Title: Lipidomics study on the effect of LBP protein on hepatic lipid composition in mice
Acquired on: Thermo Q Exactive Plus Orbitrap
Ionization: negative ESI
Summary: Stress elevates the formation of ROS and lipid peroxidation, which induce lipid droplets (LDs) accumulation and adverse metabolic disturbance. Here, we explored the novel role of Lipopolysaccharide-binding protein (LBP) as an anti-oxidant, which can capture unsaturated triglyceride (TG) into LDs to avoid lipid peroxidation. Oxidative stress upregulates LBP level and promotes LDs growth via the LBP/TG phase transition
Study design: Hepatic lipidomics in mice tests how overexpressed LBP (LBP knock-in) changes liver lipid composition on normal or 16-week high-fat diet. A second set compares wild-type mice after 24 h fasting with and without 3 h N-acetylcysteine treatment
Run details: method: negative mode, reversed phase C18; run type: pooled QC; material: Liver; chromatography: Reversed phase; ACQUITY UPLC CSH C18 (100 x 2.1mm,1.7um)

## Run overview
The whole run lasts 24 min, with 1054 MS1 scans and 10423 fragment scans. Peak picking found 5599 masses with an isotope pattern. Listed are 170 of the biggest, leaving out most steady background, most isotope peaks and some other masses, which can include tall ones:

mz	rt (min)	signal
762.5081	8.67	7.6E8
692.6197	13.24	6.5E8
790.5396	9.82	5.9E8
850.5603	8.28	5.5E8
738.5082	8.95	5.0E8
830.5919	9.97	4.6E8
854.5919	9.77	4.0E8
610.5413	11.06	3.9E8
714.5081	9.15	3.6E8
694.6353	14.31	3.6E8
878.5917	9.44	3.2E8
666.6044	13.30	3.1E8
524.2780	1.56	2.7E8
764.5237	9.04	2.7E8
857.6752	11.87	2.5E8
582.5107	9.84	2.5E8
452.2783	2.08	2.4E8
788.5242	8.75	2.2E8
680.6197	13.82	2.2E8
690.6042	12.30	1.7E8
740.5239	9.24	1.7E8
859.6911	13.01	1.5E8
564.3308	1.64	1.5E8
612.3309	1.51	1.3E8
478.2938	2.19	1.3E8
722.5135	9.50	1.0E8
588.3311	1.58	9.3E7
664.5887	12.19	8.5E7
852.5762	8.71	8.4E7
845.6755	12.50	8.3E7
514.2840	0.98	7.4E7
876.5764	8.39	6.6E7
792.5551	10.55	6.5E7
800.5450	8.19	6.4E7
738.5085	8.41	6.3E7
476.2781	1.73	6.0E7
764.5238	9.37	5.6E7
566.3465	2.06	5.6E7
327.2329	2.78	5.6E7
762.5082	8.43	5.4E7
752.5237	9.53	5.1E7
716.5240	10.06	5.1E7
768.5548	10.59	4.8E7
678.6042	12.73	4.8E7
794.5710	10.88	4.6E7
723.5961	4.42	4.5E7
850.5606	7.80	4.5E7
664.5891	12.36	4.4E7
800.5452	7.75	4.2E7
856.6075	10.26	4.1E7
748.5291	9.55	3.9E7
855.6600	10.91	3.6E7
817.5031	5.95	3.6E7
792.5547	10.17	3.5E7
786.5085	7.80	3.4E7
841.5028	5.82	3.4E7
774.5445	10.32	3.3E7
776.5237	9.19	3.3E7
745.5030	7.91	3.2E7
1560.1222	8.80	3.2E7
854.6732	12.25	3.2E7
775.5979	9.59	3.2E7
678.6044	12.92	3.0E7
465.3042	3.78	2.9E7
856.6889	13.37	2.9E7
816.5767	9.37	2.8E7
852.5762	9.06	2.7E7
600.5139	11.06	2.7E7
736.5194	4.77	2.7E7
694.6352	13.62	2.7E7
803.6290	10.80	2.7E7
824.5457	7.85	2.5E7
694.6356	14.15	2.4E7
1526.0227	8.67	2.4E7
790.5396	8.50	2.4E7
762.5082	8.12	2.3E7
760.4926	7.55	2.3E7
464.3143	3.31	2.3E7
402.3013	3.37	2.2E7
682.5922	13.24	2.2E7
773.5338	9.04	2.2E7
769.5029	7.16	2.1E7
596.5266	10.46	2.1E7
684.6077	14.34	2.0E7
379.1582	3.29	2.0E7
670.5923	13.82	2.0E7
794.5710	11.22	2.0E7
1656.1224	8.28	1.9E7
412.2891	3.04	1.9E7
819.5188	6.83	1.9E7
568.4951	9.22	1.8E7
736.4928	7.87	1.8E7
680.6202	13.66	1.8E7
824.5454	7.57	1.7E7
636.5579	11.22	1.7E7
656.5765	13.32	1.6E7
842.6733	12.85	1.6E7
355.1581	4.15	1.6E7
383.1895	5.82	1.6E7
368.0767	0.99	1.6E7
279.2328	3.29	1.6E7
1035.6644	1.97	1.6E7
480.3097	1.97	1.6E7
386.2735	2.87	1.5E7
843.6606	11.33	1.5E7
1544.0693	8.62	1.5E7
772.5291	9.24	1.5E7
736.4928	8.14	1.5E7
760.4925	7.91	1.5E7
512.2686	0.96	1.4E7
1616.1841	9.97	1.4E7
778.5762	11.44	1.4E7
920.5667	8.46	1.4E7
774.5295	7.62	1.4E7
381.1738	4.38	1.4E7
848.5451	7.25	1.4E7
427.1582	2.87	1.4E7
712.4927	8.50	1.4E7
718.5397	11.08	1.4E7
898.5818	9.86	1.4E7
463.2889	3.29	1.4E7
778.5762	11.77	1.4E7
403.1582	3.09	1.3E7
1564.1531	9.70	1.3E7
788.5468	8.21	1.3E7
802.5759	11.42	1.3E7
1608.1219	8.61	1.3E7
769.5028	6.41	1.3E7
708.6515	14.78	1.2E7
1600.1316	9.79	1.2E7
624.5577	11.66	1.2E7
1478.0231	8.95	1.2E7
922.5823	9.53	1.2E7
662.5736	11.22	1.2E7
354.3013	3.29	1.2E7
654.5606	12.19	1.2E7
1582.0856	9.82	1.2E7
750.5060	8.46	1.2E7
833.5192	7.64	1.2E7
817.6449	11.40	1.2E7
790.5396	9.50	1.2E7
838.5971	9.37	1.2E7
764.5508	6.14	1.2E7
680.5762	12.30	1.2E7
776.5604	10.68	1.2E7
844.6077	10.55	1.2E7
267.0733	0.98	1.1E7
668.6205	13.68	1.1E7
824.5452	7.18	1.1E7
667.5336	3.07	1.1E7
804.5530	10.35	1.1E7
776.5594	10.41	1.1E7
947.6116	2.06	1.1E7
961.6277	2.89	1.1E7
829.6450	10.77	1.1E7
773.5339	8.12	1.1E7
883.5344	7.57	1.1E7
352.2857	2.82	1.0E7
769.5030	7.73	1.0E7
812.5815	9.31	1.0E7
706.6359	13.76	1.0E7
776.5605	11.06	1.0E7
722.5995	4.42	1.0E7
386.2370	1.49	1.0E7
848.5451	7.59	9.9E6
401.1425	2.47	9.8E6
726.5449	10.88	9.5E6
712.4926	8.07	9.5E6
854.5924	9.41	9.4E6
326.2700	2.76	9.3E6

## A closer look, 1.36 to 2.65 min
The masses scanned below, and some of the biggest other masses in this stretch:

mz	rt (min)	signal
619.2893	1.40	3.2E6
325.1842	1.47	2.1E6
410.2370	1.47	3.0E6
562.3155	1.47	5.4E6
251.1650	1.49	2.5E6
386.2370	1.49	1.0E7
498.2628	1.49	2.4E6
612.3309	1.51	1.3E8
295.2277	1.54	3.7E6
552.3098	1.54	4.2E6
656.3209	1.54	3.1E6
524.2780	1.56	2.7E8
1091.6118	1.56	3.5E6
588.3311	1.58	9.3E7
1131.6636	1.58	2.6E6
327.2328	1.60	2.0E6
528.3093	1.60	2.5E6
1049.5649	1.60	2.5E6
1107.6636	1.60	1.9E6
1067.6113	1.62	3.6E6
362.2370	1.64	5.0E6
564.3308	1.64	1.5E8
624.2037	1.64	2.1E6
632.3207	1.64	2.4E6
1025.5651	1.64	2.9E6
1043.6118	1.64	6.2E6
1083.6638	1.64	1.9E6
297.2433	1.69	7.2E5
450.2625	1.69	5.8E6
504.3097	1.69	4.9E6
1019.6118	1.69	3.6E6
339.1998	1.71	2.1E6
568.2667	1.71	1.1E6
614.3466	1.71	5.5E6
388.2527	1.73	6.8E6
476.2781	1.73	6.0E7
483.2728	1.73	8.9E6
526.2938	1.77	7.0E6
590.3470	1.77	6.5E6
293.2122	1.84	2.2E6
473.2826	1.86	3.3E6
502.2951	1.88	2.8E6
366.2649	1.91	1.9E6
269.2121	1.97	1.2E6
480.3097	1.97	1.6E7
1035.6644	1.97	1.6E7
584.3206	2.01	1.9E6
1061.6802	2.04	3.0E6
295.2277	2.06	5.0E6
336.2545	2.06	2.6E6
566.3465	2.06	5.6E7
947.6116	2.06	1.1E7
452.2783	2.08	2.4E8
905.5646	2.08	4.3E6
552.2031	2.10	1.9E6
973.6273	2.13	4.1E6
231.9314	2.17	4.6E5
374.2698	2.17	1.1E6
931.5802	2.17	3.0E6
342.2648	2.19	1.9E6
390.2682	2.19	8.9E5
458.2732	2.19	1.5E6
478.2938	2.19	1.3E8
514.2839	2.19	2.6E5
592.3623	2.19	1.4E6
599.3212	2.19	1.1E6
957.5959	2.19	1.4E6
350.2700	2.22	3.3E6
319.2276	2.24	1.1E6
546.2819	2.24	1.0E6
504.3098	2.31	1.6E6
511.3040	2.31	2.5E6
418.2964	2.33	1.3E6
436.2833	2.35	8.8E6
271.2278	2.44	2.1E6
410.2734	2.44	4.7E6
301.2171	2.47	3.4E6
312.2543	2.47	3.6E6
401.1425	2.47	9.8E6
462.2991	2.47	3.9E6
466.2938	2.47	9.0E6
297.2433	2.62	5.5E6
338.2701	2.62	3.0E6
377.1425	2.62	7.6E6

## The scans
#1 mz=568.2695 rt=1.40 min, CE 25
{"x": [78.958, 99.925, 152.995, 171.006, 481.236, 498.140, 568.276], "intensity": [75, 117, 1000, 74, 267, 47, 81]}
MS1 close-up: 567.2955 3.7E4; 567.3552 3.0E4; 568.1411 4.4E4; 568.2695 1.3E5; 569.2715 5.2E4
Assigned ions: 481.236 C25H38O7P-, 171.006 C3H8O6P-, 152.995 C3H6O5P-. Ion formula C28H43NO9P-; adduct and structure open. Likely class: Glycerophospholipids.

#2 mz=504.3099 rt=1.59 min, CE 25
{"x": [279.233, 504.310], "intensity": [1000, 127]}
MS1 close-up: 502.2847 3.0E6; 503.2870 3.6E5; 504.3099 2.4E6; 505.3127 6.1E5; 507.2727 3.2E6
Ion C25H47NO7P-, likely [M-H]- of C25H48NO7P; structure open. Likely class: Glycerophospholipids.
Ranked candidates for C25H48NO7P [M-H]-: 0.13 CCCCCC=CCC=CCCCCCCCC(=O)OCC(O)COP(=O)(O)OCCN(C)C (in silico); 0.13 CCCCCC=CCC=CCCCCCCCC(=O)OC(CO)COP(=O)(O)OCCN(C)C; 0.74 something else

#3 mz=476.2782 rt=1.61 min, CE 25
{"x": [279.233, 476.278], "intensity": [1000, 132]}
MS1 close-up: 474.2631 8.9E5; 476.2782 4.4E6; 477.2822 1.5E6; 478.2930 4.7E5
Ion C23H43NO7P-, likely [M-H]- of C23H44NO7P; structure open. Likely class: Glycerophospholipids.

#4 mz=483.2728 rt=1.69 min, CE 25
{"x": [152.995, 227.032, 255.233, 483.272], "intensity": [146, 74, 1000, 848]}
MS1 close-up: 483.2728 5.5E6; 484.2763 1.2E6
Peaks explained: 255.233 C16H31O2-, 227.032 C6H12O7P-, 152.995 C3H6O5P-. Fragments are those of a lysophosphatidylglycerol. Mass fits LPG 16:0, C22H45O9P, as [M-H]-.

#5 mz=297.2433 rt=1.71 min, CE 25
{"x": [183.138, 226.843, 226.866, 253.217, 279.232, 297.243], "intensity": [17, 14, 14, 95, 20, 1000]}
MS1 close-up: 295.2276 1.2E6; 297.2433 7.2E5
Assigned product ions: 279.232 C18H31O2-, 253.217 C16H29O2-. Ion formula C18H33O3-; adduct and structure open.

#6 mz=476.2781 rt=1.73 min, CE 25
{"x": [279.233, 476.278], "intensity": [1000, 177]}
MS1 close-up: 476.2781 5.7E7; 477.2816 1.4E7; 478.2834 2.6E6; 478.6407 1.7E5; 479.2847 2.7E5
Ion C23H43NO7P-, likely [M-H]- of C23H44NO7P; structure open. Likely class: Glycerophospholipids.

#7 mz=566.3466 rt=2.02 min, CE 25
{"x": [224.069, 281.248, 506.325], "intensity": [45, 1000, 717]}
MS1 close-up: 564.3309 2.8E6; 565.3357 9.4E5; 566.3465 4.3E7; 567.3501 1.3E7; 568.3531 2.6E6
Assigned product ions: 506.325 C25H49NO7P-, 281.248 C18H33O2-. Ion C27H53NO9P-, likely [M+HCOO]- of C26H52NO7P; structure open.

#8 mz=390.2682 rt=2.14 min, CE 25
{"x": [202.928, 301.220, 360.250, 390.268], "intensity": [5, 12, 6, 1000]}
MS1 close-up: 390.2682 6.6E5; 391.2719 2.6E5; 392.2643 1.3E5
Tentative composition C20H40NO4S-.

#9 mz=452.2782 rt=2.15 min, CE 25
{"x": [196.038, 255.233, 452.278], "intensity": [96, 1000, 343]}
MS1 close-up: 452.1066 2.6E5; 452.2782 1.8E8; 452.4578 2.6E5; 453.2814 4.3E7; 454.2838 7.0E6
Probably LPE 16:0, C21H44NO7P, as [M-H]-.

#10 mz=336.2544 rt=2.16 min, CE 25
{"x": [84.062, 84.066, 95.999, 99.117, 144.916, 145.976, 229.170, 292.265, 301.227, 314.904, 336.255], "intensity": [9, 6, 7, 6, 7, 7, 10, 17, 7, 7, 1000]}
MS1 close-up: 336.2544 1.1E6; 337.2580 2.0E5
Losses from the precursor: CO2 to 292.265. Assigned ions: 292.265 C19H34NO-, 99.117 C7H15-. Tentative composition C20H34NO3-.

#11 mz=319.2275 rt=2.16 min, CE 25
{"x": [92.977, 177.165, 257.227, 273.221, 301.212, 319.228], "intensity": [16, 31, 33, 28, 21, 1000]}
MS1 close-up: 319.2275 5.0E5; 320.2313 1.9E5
Losses from the precursor: CH2O2 to 273.221. Assigned product ions: 257.227 C19H29-, 177.165 C13H21-. Ion formula C20H31O3-; adduct and structure open.

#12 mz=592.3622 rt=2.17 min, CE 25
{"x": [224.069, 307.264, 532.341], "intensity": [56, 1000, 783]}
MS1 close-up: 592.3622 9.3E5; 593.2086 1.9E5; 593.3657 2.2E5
Assigned ions: 532.341 C27H51NO7P-, 307.264 C20H35O2-, 224.069 C7H15NO5P-. Level 3: LPC 20:2 | C28H54NO7P | [M+HCOO]-.

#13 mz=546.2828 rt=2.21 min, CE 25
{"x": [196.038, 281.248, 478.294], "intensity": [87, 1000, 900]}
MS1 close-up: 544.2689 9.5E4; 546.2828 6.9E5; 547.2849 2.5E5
Ranked ion formulas (unconfirmed): C26H45NO9P-, score 0.23.

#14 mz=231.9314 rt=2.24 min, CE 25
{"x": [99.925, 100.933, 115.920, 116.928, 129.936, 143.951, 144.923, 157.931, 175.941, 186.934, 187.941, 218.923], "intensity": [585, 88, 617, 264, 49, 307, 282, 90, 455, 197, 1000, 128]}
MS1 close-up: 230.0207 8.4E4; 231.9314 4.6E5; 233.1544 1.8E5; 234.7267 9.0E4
Reads as inorganic or metal-containing ion.

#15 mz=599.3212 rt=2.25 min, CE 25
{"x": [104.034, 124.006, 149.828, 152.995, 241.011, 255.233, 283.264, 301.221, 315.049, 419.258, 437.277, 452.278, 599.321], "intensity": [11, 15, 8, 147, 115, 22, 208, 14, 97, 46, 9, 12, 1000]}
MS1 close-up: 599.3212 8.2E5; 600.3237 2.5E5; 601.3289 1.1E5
Peaks explained: 283.264 C18H35O2-, 152.995 C3H6O5P-. LPI 18:0, C27H53O12P, [M-H]-; lysophosphatidylinositol by its class-specific fragments.

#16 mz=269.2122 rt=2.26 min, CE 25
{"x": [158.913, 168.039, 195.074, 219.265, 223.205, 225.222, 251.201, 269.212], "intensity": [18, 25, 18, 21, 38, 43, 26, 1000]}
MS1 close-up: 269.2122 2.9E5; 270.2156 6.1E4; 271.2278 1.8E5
Losses from the precursor: H2O to 251.201, CO2 to 225.222, CH2O2 to 223.205. Assigned ions: 251.201 C16H27O2-, 225.222 C15H29O-. Ion formula C16H29O3-; adduct and structure open.

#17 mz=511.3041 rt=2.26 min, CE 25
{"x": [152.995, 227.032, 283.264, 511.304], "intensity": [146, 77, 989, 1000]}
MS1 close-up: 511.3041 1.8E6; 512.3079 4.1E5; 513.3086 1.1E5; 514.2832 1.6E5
Assigned product ions: 283.264 C18H35O2-, 227.032 C6H12O7P-, 152.995 C3H6O5P-. Level 3: LPG 18:0 | C24H49O9P | [M-H]-.

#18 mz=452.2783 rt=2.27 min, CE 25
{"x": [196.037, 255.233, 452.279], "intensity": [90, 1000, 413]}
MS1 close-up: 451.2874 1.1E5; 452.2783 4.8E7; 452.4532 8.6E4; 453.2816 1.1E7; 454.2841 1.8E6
Fragment formulas: 255.233 C16H31O2-, 196.037 C5H11NO5P-. Probably LPE 16:0, C21H44NO7P, as [M-H]-.

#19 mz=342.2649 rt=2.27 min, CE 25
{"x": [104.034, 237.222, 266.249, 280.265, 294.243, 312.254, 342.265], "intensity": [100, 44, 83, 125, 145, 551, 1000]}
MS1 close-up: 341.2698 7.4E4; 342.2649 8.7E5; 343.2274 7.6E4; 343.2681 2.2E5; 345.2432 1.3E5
Losses from the precursor: CH2O to 312.254. Fragments: 312.254 C18H34NO3-, 294.243 C18H32NO2-. Likely Ser-C16:0, CCCCCCCCCCCCCCCC(=O)NC(CO)C(=O)O or a close isomer (C19H37NO4, [M-H]-). Likely class: Carboxylic acids and derivatives.

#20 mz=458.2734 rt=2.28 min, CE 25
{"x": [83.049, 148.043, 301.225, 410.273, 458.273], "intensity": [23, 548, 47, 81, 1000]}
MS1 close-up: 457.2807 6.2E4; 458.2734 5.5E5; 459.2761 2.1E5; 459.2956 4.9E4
Ion C27H40NO3S-, likely [M-H]- of C27H41NO3S; structure open. Likely class: Carboxylic acids and derivatives. A better scan would help confirm this.

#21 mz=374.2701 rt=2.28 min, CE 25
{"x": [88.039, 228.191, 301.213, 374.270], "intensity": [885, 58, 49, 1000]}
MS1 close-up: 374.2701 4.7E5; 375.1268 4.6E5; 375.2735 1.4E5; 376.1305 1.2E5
Tentative composition C23H36NO3-.

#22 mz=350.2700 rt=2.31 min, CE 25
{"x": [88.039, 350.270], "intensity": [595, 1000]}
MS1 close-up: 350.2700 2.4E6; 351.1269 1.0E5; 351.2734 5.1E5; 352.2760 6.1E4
Tentative composition C21H36NO3-.

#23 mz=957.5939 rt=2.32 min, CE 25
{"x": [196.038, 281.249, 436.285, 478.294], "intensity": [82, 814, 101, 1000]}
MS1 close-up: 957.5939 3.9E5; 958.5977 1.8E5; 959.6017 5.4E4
Peaks explained: 478.294 C23H45NO7P-, 436.285 C28H38NO3-, 281.249 C18H33O2-. Tentative composition C46H91N2O14P2-. Likely class: Glycerophospholipids.

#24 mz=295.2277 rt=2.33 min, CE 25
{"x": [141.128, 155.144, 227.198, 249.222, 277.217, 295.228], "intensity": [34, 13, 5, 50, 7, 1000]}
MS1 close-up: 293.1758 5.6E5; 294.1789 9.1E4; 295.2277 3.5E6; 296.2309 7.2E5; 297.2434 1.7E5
Assigned ions: 277.217 C18H29O2-, 249.222 C17H29O-, 155.144 C10H19O-, 141.128 C9H17O-. Ion formula C18H31O3-; adduct and structure open.

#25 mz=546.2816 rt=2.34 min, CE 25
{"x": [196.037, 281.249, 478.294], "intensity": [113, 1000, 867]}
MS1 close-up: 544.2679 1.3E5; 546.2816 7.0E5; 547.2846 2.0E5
Tentative composition C24H46NNaO9P-. This ion alone may not settle the call.

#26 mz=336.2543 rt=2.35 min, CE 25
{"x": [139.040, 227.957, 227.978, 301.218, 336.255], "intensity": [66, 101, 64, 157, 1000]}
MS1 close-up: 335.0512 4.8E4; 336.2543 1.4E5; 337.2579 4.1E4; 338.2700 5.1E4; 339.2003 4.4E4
Losses from the precursor: H2O + NH3 to 301.218. Assigned product ions: 301.218 C20H29O2-, 139.040 C7H7O3-. Tentative composition C20H34NO3-.

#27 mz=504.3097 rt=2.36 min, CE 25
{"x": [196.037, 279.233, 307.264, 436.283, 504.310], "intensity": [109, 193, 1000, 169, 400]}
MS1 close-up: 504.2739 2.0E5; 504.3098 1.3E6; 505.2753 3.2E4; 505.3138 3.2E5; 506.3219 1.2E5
Assigned ions: 307.264 C20H35O2-, 279.233 C18H31O2-. lysophosphatidylethanolamine; LPE 20:2; C25H48NO7P; [M-H]-. The chain is known only by its carbons and double bonds.

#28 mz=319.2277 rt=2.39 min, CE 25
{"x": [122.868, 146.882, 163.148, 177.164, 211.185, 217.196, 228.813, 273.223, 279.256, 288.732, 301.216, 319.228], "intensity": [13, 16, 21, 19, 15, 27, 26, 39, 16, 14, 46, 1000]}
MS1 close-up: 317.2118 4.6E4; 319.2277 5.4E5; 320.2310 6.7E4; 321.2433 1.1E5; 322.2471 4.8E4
Losses from the precursor: H2O to 301.216. Peaks explained: 273.223 C19H29O-, 217.196 C16H25-. Tentative composition C20H31O3-.

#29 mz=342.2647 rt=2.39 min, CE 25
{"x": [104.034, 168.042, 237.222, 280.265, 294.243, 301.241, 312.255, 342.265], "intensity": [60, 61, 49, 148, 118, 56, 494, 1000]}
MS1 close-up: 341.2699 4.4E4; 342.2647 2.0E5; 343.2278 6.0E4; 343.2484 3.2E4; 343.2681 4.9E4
Losses from the precursor: CH2O to 312.255. Peaks explained: 312.255 C18H34NO3-, 280.265 C18H34NO-. Likely Ser-C16:0, CCCCCCCCCCCCCCCC(=O)NC(CO)C(=O)O or a close isomer (C19H37NO4, [M-H]-). Likely class: Carboxylic acids and derivatives.

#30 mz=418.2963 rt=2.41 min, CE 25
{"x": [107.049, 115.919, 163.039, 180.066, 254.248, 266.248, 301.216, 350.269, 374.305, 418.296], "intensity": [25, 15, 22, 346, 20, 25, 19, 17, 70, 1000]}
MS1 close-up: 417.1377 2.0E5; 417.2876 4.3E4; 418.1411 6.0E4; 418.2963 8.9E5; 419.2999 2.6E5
Losses from the precursor: CO2 to 374.305. Fragments: 266.248 C17H32NO-, 180.066 C9H10NO3-. Likely Tyr-C16:0, CCCCCCCCCCCCCCCC(=O)NC(Cc1ccc(O)cc1)C(=O)O or a close isomer (C25H41NO4, [M-H]-).

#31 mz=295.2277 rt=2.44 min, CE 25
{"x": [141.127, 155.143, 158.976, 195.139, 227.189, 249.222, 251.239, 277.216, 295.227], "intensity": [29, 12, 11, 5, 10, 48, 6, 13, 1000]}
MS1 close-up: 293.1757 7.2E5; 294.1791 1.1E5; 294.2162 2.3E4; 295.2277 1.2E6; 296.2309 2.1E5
Losses from the precursor: H2O to 277.216, CH2O2 to 249.222. Ion formula C18H31O3-; adduct and structure open. Likely class: Fatty Acyls. A better scan would help confirm this.

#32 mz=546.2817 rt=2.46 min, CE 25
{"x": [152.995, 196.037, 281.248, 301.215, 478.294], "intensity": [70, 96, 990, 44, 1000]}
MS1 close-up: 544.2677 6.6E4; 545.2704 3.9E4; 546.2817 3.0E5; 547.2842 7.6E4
Tentative composition C24H46NNaO9P-. This ion alone may not settle the call.

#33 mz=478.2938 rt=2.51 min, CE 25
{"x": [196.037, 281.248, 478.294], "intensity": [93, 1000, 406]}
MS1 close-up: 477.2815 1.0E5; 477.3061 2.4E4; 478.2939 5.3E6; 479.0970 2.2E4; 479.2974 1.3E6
Assigned ions: 281.248 C18H33O2-, 196.037 C5H11NO5P-. Lipid: LPE 18:1 (C23H46NO7P, [M-H]-).

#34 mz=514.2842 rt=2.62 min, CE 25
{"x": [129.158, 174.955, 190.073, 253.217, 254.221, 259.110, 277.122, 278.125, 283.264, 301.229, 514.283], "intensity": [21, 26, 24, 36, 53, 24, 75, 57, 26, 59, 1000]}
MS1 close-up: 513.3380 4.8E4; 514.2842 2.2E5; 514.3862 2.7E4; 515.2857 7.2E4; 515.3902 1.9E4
Tentative composition C26H44NO7S-. A better scan would help confirm this.

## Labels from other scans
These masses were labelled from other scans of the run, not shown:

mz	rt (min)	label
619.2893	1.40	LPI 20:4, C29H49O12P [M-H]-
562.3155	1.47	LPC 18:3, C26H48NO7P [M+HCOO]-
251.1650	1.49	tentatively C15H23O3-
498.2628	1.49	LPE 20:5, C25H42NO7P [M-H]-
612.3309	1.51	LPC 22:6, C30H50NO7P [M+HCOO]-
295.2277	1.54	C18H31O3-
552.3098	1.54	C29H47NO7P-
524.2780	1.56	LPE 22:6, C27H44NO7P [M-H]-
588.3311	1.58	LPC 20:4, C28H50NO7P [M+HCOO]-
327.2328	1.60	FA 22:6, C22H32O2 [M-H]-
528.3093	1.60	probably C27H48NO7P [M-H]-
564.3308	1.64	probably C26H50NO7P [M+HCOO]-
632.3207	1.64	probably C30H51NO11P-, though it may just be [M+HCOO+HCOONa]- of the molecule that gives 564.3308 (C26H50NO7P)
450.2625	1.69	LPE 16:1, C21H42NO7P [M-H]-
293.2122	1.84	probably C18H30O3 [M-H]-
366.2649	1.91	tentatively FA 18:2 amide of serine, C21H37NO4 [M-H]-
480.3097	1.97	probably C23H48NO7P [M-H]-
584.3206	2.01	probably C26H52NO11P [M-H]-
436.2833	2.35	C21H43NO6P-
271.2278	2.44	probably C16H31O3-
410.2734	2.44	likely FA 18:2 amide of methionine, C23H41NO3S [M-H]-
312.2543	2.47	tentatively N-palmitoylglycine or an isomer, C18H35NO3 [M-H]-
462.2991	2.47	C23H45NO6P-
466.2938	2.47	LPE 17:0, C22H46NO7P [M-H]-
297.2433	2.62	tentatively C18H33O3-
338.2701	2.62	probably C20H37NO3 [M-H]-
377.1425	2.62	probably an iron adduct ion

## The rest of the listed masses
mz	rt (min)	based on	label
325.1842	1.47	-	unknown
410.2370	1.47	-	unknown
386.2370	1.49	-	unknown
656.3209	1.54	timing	probably [M+HCOO+HCOONa]- of the molecule that gives 588.3311 (LPC 20:4)
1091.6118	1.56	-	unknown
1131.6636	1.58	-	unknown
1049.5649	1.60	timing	probably [2M-H]- of the molecule that gives 524.2780 (LPE 22:6)
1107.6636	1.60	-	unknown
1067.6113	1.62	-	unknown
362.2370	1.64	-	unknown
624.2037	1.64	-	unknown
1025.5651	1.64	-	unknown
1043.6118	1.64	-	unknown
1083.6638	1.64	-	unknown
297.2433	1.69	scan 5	C18H33O3-
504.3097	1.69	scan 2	probably C25H48NO7P [M-H]-
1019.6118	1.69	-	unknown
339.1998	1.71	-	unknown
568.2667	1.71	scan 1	C28H43NO9P-
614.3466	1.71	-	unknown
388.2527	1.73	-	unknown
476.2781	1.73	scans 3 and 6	probably C23H44NO7P [M-H]-
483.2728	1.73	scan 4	LPG 16:0, C22H45O9P [M-H]-
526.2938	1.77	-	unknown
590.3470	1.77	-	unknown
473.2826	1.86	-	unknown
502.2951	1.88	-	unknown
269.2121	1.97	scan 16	probably C16H29O3-
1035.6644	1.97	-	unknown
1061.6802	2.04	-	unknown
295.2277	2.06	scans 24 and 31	C18H31O3-
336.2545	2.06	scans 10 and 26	tentatively C20H34NO3-
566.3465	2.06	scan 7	probably C26H52NO7P [M+HCOO]-
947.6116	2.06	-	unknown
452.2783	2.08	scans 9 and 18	likely LPE 16:0, C21H44NO7P [M-H]-
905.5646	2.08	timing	probably [2M-H]- of the molecule that gives 452.2783 (likely LPE 16:0)
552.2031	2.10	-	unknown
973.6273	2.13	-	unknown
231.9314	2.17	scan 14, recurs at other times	probably an inorganic or metal-containing ion (perhaps background, or a peak's tail)
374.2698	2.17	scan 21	tentatively C23H36NO3-
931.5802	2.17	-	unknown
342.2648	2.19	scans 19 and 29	likely Ser-C16:0 or an isomer, C19H37NO4 [M-H]-
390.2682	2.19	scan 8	tentatively C20H40NO4S-
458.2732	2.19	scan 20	probably C27H41NO3S [M-H]-
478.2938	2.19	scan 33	LPE 18:1, C23H46NO7P [M-H]-
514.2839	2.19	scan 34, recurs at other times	tentatively C26H44NO7S- (perhaps background, or a peak's tail)
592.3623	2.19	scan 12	LPC 20:2, C28H54NO7P [M+HCOO]-
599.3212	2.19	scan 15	LPI 18:0, C27H53O12P [M-H]-
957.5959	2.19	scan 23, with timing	probably [2M-H]- of the molecule that gives 478.2938 (LPE 18:1)
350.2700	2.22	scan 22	tentatively C21H36NO3-
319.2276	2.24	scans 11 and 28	probably C20H31O3-
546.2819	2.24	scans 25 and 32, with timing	probably [M-H+HCOONa]- of the molecule that gives 478.2938 (LPE 18:1)
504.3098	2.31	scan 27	LPE 20:2, C25H48NO7P [M-H]-
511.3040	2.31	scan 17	LPG 18:0, C24H49O9P [M-H]-
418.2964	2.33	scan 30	likely Tyr-C16:0 or an isomer, C25H41NO4 [M-H]-
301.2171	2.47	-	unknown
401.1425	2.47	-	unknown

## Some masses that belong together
- At 1.56 min, 2 masses probably come from one molecule, LPE 22:6 (C27H44NO7P): 524.2780 [M-H]- and 1049.5649 [2M-H]-.
- At 1.58 min, 2 masses probably come from one molecule, LPC 20:4 (C28H50NO7P): 588.3311 [M+HCOO]- and 656.3209 [M+HCOO+HCOONa]-.
- At 2.08 min, 2 masses probably come from one molecule, likely LPE 16:0 (C21H44NO7P): 452.2783 [M-H]- and 905.5646 [2M-H]-.
- At 2.19 min, 3 masses probably come from one molecule, LPE 18:1 (C23H46NO7P): 478.2938 [M-H]-, 546.2819 [M-H+HCOONa]- and 957.5959 [2M-H]-.